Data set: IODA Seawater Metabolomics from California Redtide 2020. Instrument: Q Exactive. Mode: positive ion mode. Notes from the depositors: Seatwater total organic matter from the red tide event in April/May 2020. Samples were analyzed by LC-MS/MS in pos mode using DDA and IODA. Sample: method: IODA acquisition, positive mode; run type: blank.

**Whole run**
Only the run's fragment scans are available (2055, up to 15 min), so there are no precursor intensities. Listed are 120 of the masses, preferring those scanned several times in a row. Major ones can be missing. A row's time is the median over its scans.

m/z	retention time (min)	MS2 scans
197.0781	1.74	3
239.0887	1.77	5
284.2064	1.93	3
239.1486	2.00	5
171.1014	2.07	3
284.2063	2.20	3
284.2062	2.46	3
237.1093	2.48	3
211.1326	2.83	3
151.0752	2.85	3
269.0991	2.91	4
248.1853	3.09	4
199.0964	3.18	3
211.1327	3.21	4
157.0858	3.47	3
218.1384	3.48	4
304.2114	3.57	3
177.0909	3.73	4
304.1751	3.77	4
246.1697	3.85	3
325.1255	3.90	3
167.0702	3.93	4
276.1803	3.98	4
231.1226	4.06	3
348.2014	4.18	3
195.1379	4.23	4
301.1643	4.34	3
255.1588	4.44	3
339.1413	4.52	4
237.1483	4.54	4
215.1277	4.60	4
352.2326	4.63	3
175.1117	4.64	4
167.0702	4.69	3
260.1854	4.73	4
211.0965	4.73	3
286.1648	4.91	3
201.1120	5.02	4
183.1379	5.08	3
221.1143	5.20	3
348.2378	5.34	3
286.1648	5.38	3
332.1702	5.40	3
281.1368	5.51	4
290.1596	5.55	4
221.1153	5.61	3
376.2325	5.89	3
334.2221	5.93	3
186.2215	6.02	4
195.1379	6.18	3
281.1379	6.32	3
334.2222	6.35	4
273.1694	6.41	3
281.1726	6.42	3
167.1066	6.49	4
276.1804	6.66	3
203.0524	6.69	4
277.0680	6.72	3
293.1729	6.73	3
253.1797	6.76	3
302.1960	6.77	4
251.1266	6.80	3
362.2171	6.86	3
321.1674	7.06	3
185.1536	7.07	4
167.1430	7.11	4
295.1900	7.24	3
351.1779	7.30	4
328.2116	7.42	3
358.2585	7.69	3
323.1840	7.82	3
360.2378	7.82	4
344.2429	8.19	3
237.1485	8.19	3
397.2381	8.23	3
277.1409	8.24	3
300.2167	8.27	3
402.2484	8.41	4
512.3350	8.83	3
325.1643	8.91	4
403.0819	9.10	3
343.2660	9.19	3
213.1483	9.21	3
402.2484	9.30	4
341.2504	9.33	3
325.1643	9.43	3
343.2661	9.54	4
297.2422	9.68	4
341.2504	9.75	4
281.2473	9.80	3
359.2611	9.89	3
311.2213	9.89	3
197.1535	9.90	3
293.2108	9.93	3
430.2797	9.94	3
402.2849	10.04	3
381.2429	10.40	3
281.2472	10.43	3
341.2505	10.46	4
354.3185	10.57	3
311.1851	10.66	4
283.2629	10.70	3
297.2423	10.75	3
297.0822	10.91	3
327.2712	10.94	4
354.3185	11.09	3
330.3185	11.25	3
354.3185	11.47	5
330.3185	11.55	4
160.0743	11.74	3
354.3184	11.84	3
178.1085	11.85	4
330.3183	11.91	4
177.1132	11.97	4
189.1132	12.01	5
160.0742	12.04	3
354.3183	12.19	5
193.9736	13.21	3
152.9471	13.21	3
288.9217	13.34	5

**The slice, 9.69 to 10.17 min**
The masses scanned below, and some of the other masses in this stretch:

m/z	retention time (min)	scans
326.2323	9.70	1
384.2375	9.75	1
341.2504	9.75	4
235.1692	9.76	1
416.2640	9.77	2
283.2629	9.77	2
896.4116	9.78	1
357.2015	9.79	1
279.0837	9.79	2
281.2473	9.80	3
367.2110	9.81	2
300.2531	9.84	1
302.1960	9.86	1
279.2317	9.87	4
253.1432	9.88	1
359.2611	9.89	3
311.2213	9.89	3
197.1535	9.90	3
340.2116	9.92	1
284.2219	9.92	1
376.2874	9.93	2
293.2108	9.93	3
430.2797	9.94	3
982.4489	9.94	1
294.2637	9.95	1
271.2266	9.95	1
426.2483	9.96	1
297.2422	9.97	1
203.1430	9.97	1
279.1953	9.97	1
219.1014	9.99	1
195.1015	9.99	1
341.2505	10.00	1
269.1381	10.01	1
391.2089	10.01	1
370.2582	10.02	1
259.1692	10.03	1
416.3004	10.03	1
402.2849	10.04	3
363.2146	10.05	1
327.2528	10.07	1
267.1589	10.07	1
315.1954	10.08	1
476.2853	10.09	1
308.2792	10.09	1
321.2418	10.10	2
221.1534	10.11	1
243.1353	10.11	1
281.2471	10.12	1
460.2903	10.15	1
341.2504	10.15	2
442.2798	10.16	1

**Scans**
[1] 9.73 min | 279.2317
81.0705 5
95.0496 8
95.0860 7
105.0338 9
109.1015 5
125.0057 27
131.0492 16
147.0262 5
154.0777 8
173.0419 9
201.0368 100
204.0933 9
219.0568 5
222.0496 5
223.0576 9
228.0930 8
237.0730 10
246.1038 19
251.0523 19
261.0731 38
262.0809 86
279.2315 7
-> Composition C18H31O2+; not identified further. This scan alone may not settle the call.

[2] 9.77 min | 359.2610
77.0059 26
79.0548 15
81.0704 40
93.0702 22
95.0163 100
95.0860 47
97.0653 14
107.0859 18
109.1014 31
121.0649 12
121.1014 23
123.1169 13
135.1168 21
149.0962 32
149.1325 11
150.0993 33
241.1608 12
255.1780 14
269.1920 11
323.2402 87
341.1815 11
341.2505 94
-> Precursor ion composition C20H39O3S+; no structure assigned.
Peak assignments:
  77.0059 = C2H5OS+
  79.0548 = C6H7+
  81.0704 = C6H9+
  93.0702 = C7H9+
  95.0163 = C2H7O2S+
  95.0860 = C7H11+
  97.0653 = C6H9O+
  107.0859 = C8H11+
  109.1014 = C8H13+
  121.0649 = C8H9O+
  123.1169 = C9H15+
  135.1168 = C10H15+
  149.0962 = C10H13O+
  149.1325 = C11H17+
  255.1780 = C15H27OS+
  323.2402 = C20H35OS+
  341.2505 = C20H37O2S+

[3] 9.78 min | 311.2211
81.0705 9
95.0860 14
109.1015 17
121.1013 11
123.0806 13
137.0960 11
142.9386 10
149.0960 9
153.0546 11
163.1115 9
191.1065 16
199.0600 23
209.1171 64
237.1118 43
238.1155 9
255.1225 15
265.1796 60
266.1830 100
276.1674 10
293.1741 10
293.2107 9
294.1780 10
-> Ion formula probably C18H31O4+. Some main peaks are unassigned, so the spectrum may be mixed.

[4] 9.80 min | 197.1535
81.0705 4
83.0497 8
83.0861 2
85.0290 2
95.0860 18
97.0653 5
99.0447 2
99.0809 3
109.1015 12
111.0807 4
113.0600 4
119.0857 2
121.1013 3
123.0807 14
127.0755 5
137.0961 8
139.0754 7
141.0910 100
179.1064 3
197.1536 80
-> Composition C12H21O2+; not identified further. Confidence 1.00.
Peak assignments:
  83.0497 = C5H7O+
  95.0860 = C7H11+
  97.0653 = C6H9O+
  109.1015 = C8H13+
  127.0755 = C7H11O2+
  139.0754 = C8H11O2+
  141.0910 = C8H13O2+
  197.1536 = C12H21O2+ precursor

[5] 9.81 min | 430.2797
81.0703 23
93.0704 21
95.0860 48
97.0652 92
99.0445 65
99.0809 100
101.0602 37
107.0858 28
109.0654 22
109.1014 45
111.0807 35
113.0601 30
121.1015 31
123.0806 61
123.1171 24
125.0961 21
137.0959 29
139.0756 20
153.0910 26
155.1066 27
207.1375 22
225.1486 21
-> Ion C22H40NO7+, likely [M+NH4]+ of C22H36O7; structure open. Confidence 0.93.
Peak assignments:
  81.0703 = C6H9+
  93.0704 = C7H9+
  95.0860 = C7H11+
  97.0652 = C6H9O+
  99.0445 = C5H7O2+
  99.0809 = C6H11O+
  101.0602 = C5H9O2+
  107.0858 = C8H11+
  109.0654 = C7H9O+
  109.1014 = C8H13+
  111.0807 = C7H11O+
  113.0601 = C6H9O2+
  123.1171 = C9H15+
  125.0961 = C8H13O+
  139.0756 = C8H11O2+
  153.0910 = C9H13O2+
  155.1066 = C9H15O2+
  225.1486 = C13H21O3+

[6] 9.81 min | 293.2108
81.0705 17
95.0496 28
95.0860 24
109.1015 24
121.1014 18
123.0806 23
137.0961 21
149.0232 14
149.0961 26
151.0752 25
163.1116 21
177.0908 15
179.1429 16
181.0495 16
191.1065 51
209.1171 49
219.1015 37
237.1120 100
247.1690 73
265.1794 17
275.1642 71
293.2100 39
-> Composition C18H29O3+; not identified further. Confidence 0.95.
Peak assignments:
  81.0705 = C6H9+
  95.0496 = C6H7O+
  95.0860 = C7H11+
  109.1015 = C8H13+
  149.0961 = C10H13O+
  151.0752 = C9H11O2+
  163.1116 = C11H15O+
  177.0908 = C11H13O2+
  179.1429 = C12H19O+
  191.1065 = C12H15O2+
  209.1171 = C12H17O3+
  247.1690 = C16H23O2+
  293.2100 = C18H29O3+ precursor

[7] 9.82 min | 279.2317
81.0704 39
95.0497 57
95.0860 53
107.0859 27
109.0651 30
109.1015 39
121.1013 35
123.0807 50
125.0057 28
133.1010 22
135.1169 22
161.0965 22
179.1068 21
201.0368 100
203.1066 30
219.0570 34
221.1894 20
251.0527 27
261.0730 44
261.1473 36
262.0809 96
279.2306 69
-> Composition C18H31O2+; not identified further. Confidence 1.00.
Peak assignments:
  81.0704 = C6H9+
  95.0497 = C6H7O+
  95.0860 = C7H11+
  107.0859 = C8H11+
  109.0651 = C7H9O+
  109.1015 = C8H13+
  135.1169 = C10H15+
  179.1068 = C11H15O2+
  279.2306 = C18H31O2+ precursor

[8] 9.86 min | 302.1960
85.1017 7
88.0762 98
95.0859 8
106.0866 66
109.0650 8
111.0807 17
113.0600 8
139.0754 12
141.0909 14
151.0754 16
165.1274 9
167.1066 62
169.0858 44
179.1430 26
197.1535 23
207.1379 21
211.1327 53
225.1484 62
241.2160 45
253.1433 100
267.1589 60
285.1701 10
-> Composition C15H28NO5+; not identified further. Confidence 1.00.
Peak assignments:
  85.1017 = C6H13+
  95.0859 = C7H11+
  109.0650 = C7H9O+
  111.0807 = C7H11O+
  113.0600 = C6H9O2+
  139.0754 = C8H11O2+
  141.0909 = C8H13O2+
  151.0754 = C9H11O2+
  165.1274 = C11H17O+
  167.1066 = C10H15O2+
  169.0858 = C9H13O3+
  179.1430 = C12H19O+
  197.1535 = C12H21O2+
  207.1379 = C13H19O2+
  211.1327 = C12H19O3+
  225.1484 = C13H21O3+
  253.1433 = C14H21O4+
  267.1589 = C15H23O4+
  285.1701 = C15H25O5+

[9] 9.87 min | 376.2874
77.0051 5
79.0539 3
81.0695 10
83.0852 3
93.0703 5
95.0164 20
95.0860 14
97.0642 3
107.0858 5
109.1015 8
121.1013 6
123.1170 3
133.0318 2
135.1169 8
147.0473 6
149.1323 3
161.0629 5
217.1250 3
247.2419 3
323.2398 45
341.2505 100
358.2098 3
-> Losses from the precursor: H2O + NH3 to 341.2505. Fragments with one fitting formula: 135.1169 C10H15+, 109.1015 C8H13+, 95.0860 C7H11+, 81.0695 C6H9+.

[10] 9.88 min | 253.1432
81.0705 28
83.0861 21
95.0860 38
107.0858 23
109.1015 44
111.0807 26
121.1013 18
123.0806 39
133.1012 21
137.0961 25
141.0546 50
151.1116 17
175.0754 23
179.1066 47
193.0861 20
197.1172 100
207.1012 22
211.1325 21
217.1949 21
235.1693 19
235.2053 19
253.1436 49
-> Composition C14H21O4+; not identified further. Confidence 1.00.
Peak assignments:
  81.0705 = C6H9+
  83.0861 = C6H11+
  95.0860 = C7H11+
  107.0858 = C8H11+
  109.1015 = C8H13+
  111.0807 = C7H11O+
  141.0546 = C7H9O3+
  151.1116 = C10H15O+
  175.0754 = C11H11O2+
  179.1066 = C11H15O2+
  193.0861 = C11H13O3+
  197.1172 = C11H17O3+
  253.1436 = C14H21O4+ precursor

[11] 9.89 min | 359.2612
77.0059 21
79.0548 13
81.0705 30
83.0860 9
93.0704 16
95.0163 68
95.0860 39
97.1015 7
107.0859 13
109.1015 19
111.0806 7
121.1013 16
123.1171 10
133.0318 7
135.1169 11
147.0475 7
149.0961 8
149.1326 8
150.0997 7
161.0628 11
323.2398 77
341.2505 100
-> Fragments with one fitting formula: 149.1326 C11H17+, 135.1169 C10H15+, 123.1171 C9H15+, 111.0806 C7H11O+, 109.1015 C8H13+, 107.0859 C8H11+, 97.1015 C7H13+, 95.0860 C7H11+, 93.0704 C7H9+, 83.0860 C6H11+, 81.0705 C6H9+, 79.0548 C6H7+.

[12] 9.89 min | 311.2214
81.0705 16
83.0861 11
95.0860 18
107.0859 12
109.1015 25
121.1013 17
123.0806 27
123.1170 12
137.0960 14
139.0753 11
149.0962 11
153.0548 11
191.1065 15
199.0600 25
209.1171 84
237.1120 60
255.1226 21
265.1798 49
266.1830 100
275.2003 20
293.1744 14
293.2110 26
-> Ion formula probably C18H31O4+. Confidence 0.84.
Peak assignments:
  81.0705 = C6H9+
  83.0861 = C6H11+
  95.0860 = C7H11+
  107.0859 = C8H11+
  109.1015 = C8H13+
  123.1170 = C9H15+
  139.0753 = C8H11O2+
  149.0962 = C10H13O+
  153.0548 = C8H9O3+
  209.1171 = C12H17O3+
  265.1798 = C16H25O3+
  275.2003 = C18H27O2+
  293.2110 = C18H29O3+

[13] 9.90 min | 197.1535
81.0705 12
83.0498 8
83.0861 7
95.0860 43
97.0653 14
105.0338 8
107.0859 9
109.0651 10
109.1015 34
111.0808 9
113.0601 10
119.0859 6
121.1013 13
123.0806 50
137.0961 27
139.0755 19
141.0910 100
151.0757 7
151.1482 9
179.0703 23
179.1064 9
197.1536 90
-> Composition C12H21O2+; not identified further. Confidence 1.00.
Peak assignments:
  81.0705 = C6H9+
  83.0498 = C5H7O+
  83.0861 = C6H11+
  95.0860 = C7H11+
  97.0653 = C6H9O+
  107.0859 = C8H11+
  109.0651 = C7H9O+
  109.1015 = C8H13+
  111.0808 = C7H11O+
  113.0601 = C6H9O2+
  119.0859 = C9H11+
  139.0755 = C8H11O2+
  141.0910 = C8H13O2+
  151.1482 = C11H19+
  197.1536 = C12H21O2+ precursor

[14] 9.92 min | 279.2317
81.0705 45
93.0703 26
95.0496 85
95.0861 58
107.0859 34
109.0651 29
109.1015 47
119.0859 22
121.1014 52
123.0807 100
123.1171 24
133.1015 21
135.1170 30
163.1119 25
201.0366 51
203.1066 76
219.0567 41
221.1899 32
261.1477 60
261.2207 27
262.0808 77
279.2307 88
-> Composition C18H31O2+; not identified further. Confidence 1.00.
Peak assignments:
  81.0705 = C6H9+
  93.0703 = C7H9+
  95.0496 = C6H7O+
  95.0861 = C7H11+
  107.0859 = C8H11+
  109.0651 = C7H9O+
  109.1015 = C8H13+
  119.0859 = C9H11+
  123.1171 = C9H15+
  135.1170 = C10H15+
  163.1119 = C11H15O+
  221.1899 = C15H25O+
  279.2307 = C18H31O2+ precursor

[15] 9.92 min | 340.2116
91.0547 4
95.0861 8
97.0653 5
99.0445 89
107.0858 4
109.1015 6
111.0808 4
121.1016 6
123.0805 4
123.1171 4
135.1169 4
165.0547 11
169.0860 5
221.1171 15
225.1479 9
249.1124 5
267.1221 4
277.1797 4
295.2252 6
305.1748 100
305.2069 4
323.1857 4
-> Composition C18H30NO5+; not identified further. Confidence 1.00.
Peak assignments:
  95.0861 = C7H11+
  97.0653 = C6H9O+
  99.0445 = C5H7O2+
  109.1015 = C8H13+
  111.0808 = C7H11O+
  123.1171 = C9H15+
  135.1169 = C10H15+
  165.0547 = C9H9O3+
  169.0860 = C9H13O3+
  221.1171 = C13H17O3+
  305.1748 = C18H25O4+

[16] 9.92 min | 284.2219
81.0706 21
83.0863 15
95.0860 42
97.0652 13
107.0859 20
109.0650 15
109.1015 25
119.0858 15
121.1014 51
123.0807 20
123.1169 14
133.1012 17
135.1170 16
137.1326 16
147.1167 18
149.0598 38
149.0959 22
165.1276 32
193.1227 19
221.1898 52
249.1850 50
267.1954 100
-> Composition C16H30NO3+; not identified further. Confidence 1.00.
Peak assignments:
  81.0706 = C6H9+
  83.0863 = C6H11+
  95.0860 = C7H11+
  97.0652 = C6H9O+
  107.0859 = C8H11+
  109.0650 = C7H9O+
  109.1015 = C8H13+
  119.0858 = C9H11+
  123.1169 = C9H15+
  135.1170 = C10H15+
  137.1326 = C10H17+
  147.1167 = C11H15+
  149.0598 = C9H9O2+
  149.0959 = C10H13O+
  165.1276 = C11H17O+
  221.1898 = C15H25O+
  249.1850 = C16H25O2+
  267.1954 = C16H27O3+

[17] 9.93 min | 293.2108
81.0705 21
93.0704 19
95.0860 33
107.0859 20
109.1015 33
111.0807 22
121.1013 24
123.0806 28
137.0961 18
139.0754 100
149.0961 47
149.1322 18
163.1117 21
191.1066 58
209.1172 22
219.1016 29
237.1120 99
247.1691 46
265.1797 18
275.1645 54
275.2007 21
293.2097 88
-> Losses from the precursor: H2O to 275.2007, C2H4 to 265.1797, C2H6O to 247.1691. Fragments with one fitting formula: 111.0807 C7H11O+, 109.1015 C8H13+, 107.0859 C8H11+, 95.0860 C7H11+, 93.0704 C7H9+, 81.0705 C6H9+.

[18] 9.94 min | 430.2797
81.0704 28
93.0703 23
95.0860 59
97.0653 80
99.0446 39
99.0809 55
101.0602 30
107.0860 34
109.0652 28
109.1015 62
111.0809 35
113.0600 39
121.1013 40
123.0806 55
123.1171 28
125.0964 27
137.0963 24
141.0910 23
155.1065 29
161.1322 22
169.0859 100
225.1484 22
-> Ion C22H40NO7+, likely [M+NH4]+ of C22H36O7; structure open. Confidence 0.92.
Peak assignments:
  81.0704 = C6H9+
  93.0703 = C7H9+
  95.0860 = C7H11+
  97.0653 = C6H9O+
  99.0446 = C5H7O2+
  99.0809 = C6H11O+
  101.0602 = C5H9O2+
  107.0860 = C8H11+
  109.0652 = C7H9O+
  109.1015 = C8H13+
  111.0809 = C7H11O+
  113.0600 = C6H9O2+
  123.1171 = C9H15+
  125.0964 = C8H13O+
  141.0910 = C8H13O2+
  155.1065 = C9H15O2+
  161.1322 = C12H17+
  169.0859 = C9H13O3+
  225.1484 = C13H21O3+

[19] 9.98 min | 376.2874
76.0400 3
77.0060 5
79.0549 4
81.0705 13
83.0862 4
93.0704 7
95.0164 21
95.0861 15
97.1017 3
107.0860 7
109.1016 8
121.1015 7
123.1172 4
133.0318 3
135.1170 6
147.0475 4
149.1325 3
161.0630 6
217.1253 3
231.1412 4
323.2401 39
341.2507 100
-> Losses from the precursor: H2O + NH3 to 341.2507. Ranked ion formulas (unconfirmed): C20H42NO3S+ 0.70. Top candidate: [M+H]+ of C20H41NO3S. Assuming C20H42NO3S+: assigned ions: 341.2507 C20H37O2S+, 323.2401 C20H35OS+, 231.1412 C12H23O2S+, 161.0630 C7H13O2S+, 147.0475 C6H11O2S+, 135.1170 C10H15+, 123.1172 C9H15+, 109.1016 C8H13+, 107.0860 C8H11+, 95.0861 C7H11+, 95.0164 C2H7O2S+, 93.0704 C7H9+, 81.0705 C6H9+, 79.0549 C6H7+, 77.0060 C2H5OS+.

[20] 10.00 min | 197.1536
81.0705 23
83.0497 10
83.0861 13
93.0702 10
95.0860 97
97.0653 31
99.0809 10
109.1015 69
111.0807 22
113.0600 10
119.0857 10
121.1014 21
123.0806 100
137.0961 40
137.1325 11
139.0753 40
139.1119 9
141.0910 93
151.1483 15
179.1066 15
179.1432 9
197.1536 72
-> Composition C12H21O2+; not identified further. Confidence 1.00.
Peak assignments:
  81.0705 = C6H9+
  83.0497 = C5H7O+
  83.0861 = C6H11+
  93.0702 = C7H9+
  95.0860 = C7H11+
  97.0653 = C6H9O+
  99.0809 = C6H11O+
  109.1015 = C8H13+
  111.0807 = C7H11O+
  113.0600 = C6H9O2+
  119.0857 = C9H11+
  137.1325 = C10H17+
  139.0753 = C8H11O2+
  139.1119 = C9H15O+
  141.0910 = C8H13O2+
  151.1483 = C11H19+
  179.1432 = C12H19O+
  197.1536 = C12H21O2+ precursor

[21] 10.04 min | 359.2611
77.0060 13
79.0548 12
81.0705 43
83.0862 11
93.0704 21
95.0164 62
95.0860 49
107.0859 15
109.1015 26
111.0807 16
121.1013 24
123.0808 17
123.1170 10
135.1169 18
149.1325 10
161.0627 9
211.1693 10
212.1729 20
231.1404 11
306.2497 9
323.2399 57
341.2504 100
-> Ion formula probably C19H36NO5+. What was isolated is the M+1 isotope of that ion. Confidence 0.81.

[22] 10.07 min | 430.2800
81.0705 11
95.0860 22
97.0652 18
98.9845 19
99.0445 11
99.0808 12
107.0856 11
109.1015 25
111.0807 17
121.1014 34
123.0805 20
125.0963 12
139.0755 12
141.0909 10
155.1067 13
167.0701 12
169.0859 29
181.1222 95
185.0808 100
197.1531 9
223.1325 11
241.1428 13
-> Ion C22H40NO7+, likely [M+NH4]+ of C22H36O7; structure open. Confidence 0.95.
Peak assignments:
  81.0705 = C6H9+
  95.0860 = C7H11+
  97.0652 = C6H9O+
  99.0445 = C5H7O2+
  99.0808 = C6H11O+
  107.0856 = C8H11+
  109.1015 = C8H13+
  111.0807 = C7H11O+
  125.0963 = C8H13O+
  139.0755 = C8H11O2+
  141.0909 = C8H13O2+
  155.1067 = C9H15O2+
  167.0701 = C9H11O3+
  169.0859 = C9H13O3+
  181.1222 = C11H17O2+
  185.0808 = C9H13O4+

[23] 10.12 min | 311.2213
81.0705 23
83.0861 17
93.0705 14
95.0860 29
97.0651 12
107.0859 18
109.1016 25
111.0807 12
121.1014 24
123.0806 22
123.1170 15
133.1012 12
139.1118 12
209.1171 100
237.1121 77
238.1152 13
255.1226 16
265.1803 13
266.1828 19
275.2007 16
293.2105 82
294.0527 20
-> Composition C18H31O4+; not identified further. Confidence 0.99.
Peak assignments:
  81.0705 = C6H9+
  83.0861 = C6H11+
  93.0705 = C7H9+
  95.0860 = C7H11+
  97.0651 = C6H9O+
  107.0859 = C8H11+
  109.1016 = C8H13+
  111.0807 = C7H11O+
  123.1170 = C9H15+
  139.1118 = C9H15O+
  209.1171 = C12H17O3+
  265.1803 = C16H25O3+
  275.2007 = C18H27O2+

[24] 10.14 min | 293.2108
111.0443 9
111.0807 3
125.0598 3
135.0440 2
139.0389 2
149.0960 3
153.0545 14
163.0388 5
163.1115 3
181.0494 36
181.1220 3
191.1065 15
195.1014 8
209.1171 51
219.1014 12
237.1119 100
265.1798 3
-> Composition C18H29O3+; not identified further. Another ion of the same compound would help confirm this. Some main peaks are unassigned, so the spectrum may be mixed.

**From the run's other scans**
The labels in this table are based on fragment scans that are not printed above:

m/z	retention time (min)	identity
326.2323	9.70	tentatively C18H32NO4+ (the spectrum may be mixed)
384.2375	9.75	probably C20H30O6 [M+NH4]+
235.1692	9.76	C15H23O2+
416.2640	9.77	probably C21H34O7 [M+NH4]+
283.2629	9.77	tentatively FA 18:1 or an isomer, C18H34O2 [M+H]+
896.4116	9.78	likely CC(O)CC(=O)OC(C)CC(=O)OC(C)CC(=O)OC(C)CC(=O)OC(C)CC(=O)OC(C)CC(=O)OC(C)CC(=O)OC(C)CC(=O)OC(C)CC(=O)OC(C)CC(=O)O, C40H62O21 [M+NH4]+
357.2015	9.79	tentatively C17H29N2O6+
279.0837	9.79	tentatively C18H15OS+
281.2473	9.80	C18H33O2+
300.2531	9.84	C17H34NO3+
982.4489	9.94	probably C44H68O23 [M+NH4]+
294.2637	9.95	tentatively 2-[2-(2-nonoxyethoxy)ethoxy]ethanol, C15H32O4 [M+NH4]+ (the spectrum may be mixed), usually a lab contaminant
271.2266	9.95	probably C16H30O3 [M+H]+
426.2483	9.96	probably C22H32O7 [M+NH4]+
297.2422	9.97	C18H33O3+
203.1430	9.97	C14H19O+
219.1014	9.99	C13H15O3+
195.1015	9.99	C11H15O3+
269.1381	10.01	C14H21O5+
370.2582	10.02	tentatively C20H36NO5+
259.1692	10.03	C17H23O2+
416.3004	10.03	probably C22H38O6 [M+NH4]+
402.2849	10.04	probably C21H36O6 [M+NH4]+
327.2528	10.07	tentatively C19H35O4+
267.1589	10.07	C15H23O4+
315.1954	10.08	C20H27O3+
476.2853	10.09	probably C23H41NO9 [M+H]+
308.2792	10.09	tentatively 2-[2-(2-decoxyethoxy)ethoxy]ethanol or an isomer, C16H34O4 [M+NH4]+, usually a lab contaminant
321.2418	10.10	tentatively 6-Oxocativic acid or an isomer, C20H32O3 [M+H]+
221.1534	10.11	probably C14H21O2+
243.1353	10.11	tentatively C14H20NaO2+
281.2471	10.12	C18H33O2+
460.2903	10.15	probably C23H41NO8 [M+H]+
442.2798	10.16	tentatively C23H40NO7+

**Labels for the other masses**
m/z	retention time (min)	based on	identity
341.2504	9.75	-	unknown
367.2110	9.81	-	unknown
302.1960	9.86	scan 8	C15H28NO5+
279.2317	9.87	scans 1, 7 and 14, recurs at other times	probably C18H31O2+ (perhaps background, or a peak's tail)
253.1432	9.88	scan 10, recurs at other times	C14H21O4+ (perhaps background, or a peak's tail)
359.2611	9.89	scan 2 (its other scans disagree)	C20H39O3S+
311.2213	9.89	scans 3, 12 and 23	tentatively C18H31O4+ (the spectrum may be mixed)
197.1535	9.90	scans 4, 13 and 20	C12H21O2+
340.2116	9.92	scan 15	C18H30NO5+
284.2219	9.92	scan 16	C16H30NO3+
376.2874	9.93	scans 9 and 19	unknown
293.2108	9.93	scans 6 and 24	C18H29O3+
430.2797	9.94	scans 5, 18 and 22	probably C22H36O7 [M+NH4]+
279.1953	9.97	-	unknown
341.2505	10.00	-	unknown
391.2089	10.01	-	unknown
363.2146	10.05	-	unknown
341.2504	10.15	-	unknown